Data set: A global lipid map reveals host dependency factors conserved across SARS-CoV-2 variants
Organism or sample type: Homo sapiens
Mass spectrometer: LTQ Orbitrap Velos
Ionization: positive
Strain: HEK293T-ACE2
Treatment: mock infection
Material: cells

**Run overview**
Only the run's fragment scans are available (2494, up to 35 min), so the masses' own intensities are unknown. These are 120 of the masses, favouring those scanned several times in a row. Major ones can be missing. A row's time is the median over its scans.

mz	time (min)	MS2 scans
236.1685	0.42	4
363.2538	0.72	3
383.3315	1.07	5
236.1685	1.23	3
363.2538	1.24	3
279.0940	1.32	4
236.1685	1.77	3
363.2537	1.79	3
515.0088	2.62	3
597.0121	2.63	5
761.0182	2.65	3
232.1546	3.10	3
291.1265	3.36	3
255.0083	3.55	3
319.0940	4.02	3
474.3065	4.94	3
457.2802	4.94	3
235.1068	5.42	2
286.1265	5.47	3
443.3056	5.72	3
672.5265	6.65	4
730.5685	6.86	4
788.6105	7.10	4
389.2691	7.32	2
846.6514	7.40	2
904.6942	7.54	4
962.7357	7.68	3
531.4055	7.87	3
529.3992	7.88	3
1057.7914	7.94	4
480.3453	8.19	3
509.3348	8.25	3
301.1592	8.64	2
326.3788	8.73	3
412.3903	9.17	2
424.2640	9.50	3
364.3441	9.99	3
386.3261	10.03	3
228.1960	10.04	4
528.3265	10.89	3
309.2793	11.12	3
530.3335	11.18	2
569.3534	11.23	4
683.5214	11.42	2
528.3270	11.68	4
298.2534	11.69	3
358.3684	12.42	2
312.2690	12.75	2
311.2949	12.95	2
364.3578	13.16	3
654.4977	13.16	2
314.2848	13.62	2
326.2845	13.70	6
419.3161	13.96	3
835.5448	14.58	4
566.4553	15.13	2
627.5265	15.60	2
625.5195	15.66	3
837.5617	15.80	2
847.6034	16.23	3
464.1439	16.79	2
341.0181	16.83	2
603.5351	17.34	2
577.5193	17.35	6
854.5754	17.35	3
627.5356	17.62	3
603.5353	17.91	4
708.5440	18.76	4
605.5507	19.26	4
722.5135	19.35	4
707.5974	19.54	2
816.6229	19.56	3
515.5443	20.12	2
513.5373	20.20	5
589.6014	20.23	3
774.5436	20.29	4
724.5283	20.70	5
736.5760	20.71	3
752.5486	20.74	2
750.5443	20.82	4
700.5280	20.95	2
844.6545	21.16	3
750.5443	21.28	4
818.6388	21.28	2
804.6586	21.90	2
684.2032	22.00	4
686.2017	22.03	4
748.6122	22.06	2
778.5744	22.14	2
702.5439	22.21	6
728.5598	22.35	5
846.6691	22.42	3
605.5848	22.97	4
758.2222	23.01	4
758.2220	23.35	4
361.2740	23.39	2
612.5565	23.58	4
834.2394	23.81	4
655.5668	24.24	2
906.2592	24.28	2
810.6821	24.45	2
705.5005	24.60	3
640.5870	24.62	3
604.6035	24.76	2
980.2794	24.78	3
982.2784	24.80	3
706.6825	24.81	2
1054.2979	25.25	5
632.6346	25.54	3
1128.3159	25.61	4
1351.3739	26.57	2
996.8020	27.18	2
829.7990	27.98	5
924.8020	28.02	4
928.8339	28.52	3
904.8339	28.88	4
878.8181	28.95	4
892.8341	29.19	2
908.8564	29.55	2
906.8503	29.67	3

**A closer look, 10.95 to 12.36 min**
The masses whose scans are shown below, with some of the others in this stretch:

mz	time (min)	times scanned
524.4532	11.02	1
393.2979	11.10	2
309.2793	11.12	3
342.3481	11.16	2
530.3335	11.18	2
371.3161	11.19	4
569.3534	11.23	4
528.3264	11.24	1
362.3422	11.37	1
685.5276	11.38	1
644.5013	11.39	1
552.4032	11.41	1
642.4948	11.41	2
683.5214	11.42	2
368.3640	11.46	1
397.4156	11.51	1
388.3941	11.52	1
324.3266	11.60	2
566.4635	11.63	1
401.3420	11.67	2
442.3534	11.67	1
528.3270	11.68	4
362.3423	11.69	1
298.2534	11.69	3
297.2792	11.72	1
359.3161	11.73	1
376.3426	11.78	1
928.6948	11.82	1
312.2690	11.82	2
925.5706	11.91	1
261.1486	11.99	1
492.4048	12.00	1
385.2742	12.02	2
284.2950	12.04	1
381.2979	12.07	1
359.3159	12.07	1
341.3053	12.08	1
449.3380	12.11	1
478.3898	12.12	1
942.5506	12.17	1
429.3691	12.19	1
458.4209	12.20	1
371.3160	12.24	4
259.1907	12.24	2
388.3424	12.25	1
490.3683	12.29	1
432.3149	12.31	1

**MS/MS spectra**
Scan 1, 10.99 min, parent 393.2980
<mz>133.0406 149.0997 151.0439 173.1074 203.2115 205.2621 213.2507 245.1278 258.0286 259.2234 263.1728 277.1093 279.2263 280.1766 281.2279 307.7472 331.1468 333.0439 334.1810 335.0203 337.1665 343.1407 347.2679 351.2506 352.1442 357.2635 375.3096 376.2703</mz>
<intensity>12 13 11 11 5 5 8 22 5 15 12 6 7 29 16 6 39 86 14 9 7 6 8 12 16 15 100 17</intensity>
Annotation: Ion formula probably C22H42NaO4+. This ion alone may not settle the call. Some main peaks are unassigned, so the spectrum may be mixed.

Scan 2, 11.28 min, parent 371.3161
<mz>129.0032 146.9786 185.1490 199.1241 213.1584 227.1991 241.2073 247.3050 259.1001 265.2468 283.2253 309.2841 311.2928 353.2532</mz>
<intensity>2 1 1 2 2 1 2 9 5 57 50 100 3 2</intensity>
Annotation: The ion is C22H43O4+. A better scan would help confirm this. Some main peaks are unassigned, so the spectrum may be mixed.

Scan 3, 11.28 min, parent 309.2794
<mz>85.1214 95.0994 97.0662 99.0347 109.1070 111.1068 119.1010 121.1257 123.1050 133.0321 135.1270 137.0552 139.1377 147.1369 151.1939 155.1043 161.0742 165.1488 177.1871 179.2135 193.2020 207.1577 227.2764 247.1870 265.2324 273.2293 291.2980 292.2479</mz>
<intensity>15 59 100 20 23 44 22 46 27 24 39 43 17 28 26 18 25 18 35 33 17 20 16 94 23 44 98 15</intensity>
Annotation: The ion is C20H37O2+. A better scan would help confirm this. Some main peaks are unassigned, so the spectrum may be mixed.

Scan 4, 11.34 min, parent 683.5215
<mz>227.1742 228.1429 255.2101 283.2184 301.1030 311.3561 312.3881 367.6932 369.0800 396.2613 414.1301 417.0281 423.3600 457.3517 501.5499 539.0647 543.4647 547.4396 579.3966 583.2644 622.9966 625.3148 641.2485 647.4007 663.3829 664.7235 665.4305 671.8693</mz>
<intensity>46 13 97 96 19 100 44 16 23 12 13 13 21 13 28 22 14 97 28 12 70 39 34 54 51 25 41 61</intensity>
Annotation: The ion is C38H71N2O8+. This ion alone may not settle the call.

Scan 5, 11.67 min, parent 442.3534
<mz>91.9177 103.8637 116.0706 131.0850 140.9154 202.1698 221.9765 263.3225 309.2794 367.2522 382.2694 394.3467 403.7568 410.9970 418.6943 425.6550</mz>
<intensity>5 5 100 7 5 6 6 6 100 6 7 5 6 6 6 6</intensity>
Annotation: Ion formula probably C25H48NO5+. A better scan would help confirm this. Confidence 0.73.
Peak assignments: 309.2794 C20H37O2+ | 131.0850 C10H11+ | 116.0706 C5H10NO2+

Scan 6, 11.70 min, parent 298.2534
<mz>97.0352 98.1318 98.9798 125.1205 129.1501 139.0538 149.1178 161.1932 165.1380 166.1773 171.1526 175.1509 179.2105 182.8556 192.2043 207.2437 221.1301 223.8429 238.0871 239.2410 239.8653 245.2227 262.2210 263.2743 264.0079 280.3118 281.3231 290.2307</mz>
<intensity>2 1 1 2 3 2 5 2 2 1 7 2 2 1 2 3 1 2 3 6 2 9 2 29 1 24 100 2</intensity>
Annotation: Ion formula probably C21H32N+. A better scan would help confirm this. Some main peaks are unassigned, so the spectrum may be mixed.

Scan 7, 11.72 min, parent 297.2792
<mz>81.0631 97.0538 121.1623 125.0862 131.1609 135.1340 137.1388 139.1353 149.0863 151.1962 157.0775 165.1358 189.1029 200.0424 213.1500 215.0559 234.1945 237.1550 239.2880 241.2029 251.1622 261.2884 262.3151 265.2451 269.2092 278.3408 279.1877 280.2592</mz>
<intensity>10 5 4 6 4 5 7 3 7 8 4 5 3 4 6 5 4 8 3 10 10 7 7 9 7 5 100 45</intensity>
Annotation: Ion formula probably C19H37O2+. May be an in-source fragment. Some main peaks are unassigned, so the spectrum may be mixed.

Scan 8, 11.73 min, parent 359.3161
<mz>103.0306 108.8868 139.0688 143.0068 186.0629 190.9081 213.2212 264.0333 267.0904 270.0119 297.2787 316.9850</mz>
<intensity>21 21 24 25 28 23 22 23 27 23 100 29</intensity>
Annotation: Ion formula probably C21H43O4+.

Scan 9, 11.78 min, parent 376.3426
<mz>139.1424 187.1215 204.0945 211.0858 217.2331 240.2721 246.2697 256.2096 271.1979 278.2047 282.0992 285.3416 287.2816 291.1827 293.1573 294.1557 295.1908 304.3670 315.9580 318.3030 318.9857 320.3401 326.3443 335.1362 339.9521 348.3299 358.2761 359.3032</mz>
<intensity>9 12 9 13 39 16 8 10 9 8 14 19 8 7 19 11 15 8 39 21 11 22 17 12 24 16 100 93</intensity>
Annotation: Ion formula probably C21H46NO4+. Some main peaks are unassigned, so the spectrum may be mixed.

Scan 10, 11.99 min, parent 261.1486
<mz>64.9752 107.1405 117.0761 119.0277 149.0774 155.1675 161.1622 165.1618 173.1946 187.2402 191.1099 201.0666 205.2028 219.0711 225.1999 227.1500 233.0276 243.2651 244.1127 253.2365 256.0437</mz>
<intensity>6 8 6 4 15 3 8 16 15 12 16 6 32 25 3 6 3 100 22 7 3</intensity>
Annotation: Ion formula probably C16H21O3+. A better scan would help confirm this. Some main peaks are unassigned, so the spectrum may be mixed.

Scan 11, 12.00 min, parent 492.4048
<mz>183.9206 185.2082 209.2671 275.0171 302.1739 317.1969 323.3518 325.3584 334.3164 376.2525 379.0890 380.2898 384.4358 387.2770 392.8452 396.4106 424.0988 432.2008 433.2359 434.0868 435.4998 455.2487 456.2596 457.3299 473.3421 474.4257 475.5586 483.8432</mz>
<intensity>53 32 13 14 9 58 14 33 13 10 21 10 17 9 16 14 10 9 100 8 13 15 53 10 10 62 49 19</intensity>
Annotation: Ion formula probably C30H54NO4+. A better scan would help confirm this. Some main peaks are unassigned, so the spectrum may be mixed.

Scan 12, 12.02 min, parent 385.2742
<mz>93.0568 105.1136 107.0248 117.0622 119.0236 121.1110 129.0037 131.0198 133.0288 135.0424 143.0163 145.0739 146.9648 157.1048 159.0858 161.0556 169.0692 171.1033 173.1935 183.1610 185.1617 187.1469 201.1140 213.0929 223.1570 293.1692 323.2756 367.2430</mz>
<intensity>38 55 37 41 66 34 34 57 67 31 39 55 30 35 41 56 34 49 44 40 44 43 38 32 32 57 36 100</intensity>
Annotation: Ion formula probably C25H37O3+. Some main peaks are unassigned, so the spectrum may be mixed.

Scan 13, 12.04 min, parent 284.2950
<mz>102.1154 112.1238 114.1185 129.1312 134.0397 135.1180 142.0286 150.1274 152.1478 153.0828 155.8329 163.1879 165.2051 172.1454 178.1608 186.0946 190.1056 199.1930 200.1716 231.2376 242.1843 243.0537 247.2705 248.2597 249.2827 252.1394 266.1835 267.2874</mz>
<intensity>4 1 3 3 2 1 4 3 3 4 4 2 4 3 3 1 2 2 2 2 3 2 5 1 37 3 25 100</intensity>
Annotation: Ion formula probably C18H38NO+. Some main peaks are unassigned, so the spectrum may be mixed.

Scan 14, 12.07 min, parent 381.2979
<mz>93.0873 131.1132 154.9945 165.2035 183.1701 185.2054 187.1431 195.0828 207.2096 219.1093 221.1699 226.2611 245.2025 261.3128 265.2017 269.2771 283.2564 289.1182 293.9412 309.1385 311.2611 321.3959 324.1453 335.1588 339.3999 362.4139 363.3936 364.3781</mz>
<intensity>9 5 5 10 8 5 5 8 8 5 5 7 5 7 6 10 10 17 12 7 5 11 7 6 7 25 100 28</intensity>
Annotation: The ion is C21H42NaO4+. This ion alone may not settle the call. Some main peaks are unassigned, so the spectrum may be mixed.

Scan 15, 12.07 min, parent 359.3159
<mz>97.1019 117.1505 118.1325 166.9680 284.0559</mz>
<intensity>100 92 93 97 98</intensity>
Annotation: The ion is C21H43O4+.

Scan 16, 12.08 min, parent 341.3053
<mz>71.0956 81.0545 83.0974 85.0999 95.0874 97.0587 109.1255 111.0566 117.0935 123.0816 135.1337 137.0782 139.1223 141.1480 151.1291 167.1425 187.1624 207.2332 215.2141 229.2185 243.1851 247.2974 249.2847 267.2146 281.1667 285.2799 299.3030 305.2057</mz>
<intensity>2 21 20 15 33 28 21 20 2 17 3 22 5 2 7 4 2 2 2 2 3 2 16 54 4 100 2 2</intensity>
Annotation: C21H41O3+; most likely C21H40O3 as [M+H]+. No structure assigned. Some main peaks are unassigned, so the spectrum may be mixed.

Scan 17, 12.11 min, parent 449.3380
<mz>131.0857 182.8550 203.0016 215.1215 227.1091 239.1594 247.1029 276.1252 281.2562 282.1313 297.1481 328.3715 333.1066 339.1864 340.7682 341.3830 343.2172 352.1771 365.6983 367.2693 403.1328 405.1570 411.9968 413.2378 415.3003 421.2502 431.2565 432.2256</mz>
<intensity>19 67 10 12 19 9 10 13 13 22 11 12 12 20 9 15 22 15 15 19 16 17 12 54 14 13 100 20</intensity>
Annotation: Ion formula probably C26H45N2O4+. A better scan would help confirm this. Some main peaks are unassigned, so the spectrum may be mixed.

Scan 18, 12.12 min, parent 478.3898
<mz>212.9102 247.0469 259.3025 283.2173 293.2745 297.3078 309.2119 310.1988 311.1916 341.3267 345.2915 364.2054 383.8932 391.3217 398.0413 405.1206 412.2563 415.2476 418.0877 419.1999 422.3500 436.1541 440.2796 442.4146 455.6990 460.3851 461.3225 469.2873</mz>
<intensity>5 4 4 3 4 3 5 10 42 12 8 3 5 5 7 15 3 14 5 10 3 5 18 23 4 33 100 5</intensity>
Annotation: Ion formula probably C29H52NO4+. Some main peaks are unassigned, so the spectrum may be mixed.

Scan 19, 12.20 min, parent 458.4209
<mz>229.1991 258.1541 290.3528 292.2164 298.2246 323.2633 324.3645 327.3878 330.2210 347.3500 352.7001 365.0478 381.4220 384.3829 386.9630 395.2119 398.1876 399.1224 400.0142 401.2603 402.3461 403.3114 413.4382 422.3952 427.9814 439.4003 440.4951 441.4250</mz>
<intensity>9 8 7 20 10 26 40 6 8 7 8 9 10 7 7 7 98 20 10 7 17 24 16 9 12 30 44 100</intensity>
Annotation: Ion formula probably C27H56NO4+. Some main peaks are unassigned, so the spectrum may be mixed.

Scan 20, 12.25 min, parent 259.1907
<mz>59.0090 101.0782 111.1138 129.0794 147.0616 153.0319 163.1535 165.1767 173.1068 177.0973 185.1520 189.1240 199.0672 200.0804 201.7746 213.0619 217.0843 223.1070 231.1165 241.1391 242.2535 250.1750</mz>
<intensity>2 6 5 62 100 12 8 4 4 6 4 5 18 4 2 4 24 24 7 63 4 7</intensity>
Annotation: Ion formula probably C14H27O4+. A better scan would help confirm this. Some main peaks are unassigned, so the spectrum may be mixed.

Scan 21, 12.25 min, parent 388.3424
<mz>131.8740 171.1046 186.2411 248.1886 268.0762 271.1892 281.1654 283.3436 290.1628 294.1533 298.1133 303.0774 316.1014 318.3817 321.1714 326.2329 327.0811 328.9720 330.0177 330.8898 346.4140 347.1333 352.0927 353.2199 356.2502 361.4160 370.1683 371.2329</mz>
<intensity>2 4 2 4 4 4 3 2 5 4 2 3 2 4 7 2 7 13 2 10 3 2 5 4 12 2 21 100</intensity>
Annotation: Ion formula probably C22H46NO4+. A better scan would help confirm this. Some main peaks are unassigned, so the spectrum may be mixed.

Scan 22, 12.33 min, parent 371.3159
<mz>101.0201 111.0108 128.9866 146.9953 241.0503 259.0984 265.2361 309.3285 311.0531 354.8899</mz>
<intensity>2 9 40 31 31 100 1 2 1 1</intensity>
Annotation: The ion is C22H43O4+. A better scan would help confirm this. Some main peaks are unassigned, so the spectrum may be mixed.

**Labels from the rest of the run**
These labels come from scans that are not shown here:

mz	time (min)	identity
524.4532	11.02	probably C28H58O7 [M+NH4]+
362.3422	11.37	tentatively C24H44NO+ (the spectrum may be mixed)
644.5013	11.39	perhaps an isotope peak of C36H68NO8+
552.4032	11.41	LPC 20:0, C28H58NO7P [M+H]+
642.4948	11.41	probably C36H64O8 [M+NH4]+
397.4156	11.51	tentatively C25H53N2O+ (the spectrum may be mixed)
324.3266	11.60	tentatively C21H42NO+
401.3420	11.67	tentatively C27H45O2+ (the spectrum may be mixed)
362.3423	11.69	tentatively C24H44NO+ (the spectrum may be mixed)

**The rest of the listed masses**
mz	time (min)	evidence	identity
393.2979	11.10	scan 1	tentatively C22H42NaO4+ (the spectrum may be mixed)
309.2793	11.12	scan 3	probably C20H37O2+ (the spectrum may be mixed)
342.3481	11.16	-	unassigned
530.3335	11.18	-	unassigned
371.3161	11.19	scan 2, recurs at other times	probably C22H43O4+ (the spectrum may be mixed) (perhaps background, or a peak's tail)
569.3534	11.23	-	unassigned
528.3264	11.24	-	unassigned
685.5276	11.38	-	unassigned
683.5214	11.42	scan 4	probably C38H71N2O8+
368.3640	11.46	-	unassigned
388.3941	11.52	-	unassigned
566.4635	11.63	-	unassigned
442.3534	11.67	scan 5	tentatively C25H48NO5+
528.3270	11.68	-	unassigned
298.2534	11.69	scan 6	tentatively C21H32N+ (the spectrum may be mixed)
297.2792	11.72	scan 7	tentatively C19H37O2+ (the spectrum may be mixed)
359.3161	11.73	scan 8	tentatively C21H43O4+
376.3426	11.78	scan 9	tentatively C21H46NO4+ (the spectrum may be mixed)
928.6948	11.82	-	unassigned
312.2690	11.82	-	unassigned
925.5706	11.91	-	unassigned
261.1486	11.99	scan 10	tentatively C16H21O3+ (the spectrum may be mixed)
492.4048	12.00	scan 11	tentatively C30H54NO4+ (the spectrum may be mixed)
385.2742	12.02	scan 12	tentatively C25H37O3+ (the spectrum may be mixed)
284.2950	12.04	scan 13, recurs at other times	tentatively C18H38NO+ (the spectrum may be mixed) (perhaps background, or a peak's tail)
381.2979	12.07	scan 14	probably C21H42NaO4+ (the spectrum may be mixed)
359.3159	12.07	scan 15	probably C21H43O4+
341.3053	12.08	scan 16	probably C21H40O3 [M+H]+ (the spectrum may be mixed)
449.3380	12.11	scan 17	tentatively C26H45N2O4+ (the spectrum may be mixed)
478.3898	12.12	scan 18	tentatively C29H52NO4+ (the spectrum may be mixed)
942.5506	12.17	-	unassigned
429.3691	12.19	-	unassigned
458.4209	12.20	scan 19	tentatively C27H56NO4+ (the spectrum may be mixed)
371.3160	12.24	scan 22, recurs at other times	probably C22H43O4+ (the spectrum may be mixed) (perhaps background, or a peak's tail)
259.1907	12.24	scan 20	tentatively C14H27O4+ (the spectrum may be mixed)
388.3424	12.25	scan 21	tentatively C22H46NO4+ (the spectrum may be mixed)
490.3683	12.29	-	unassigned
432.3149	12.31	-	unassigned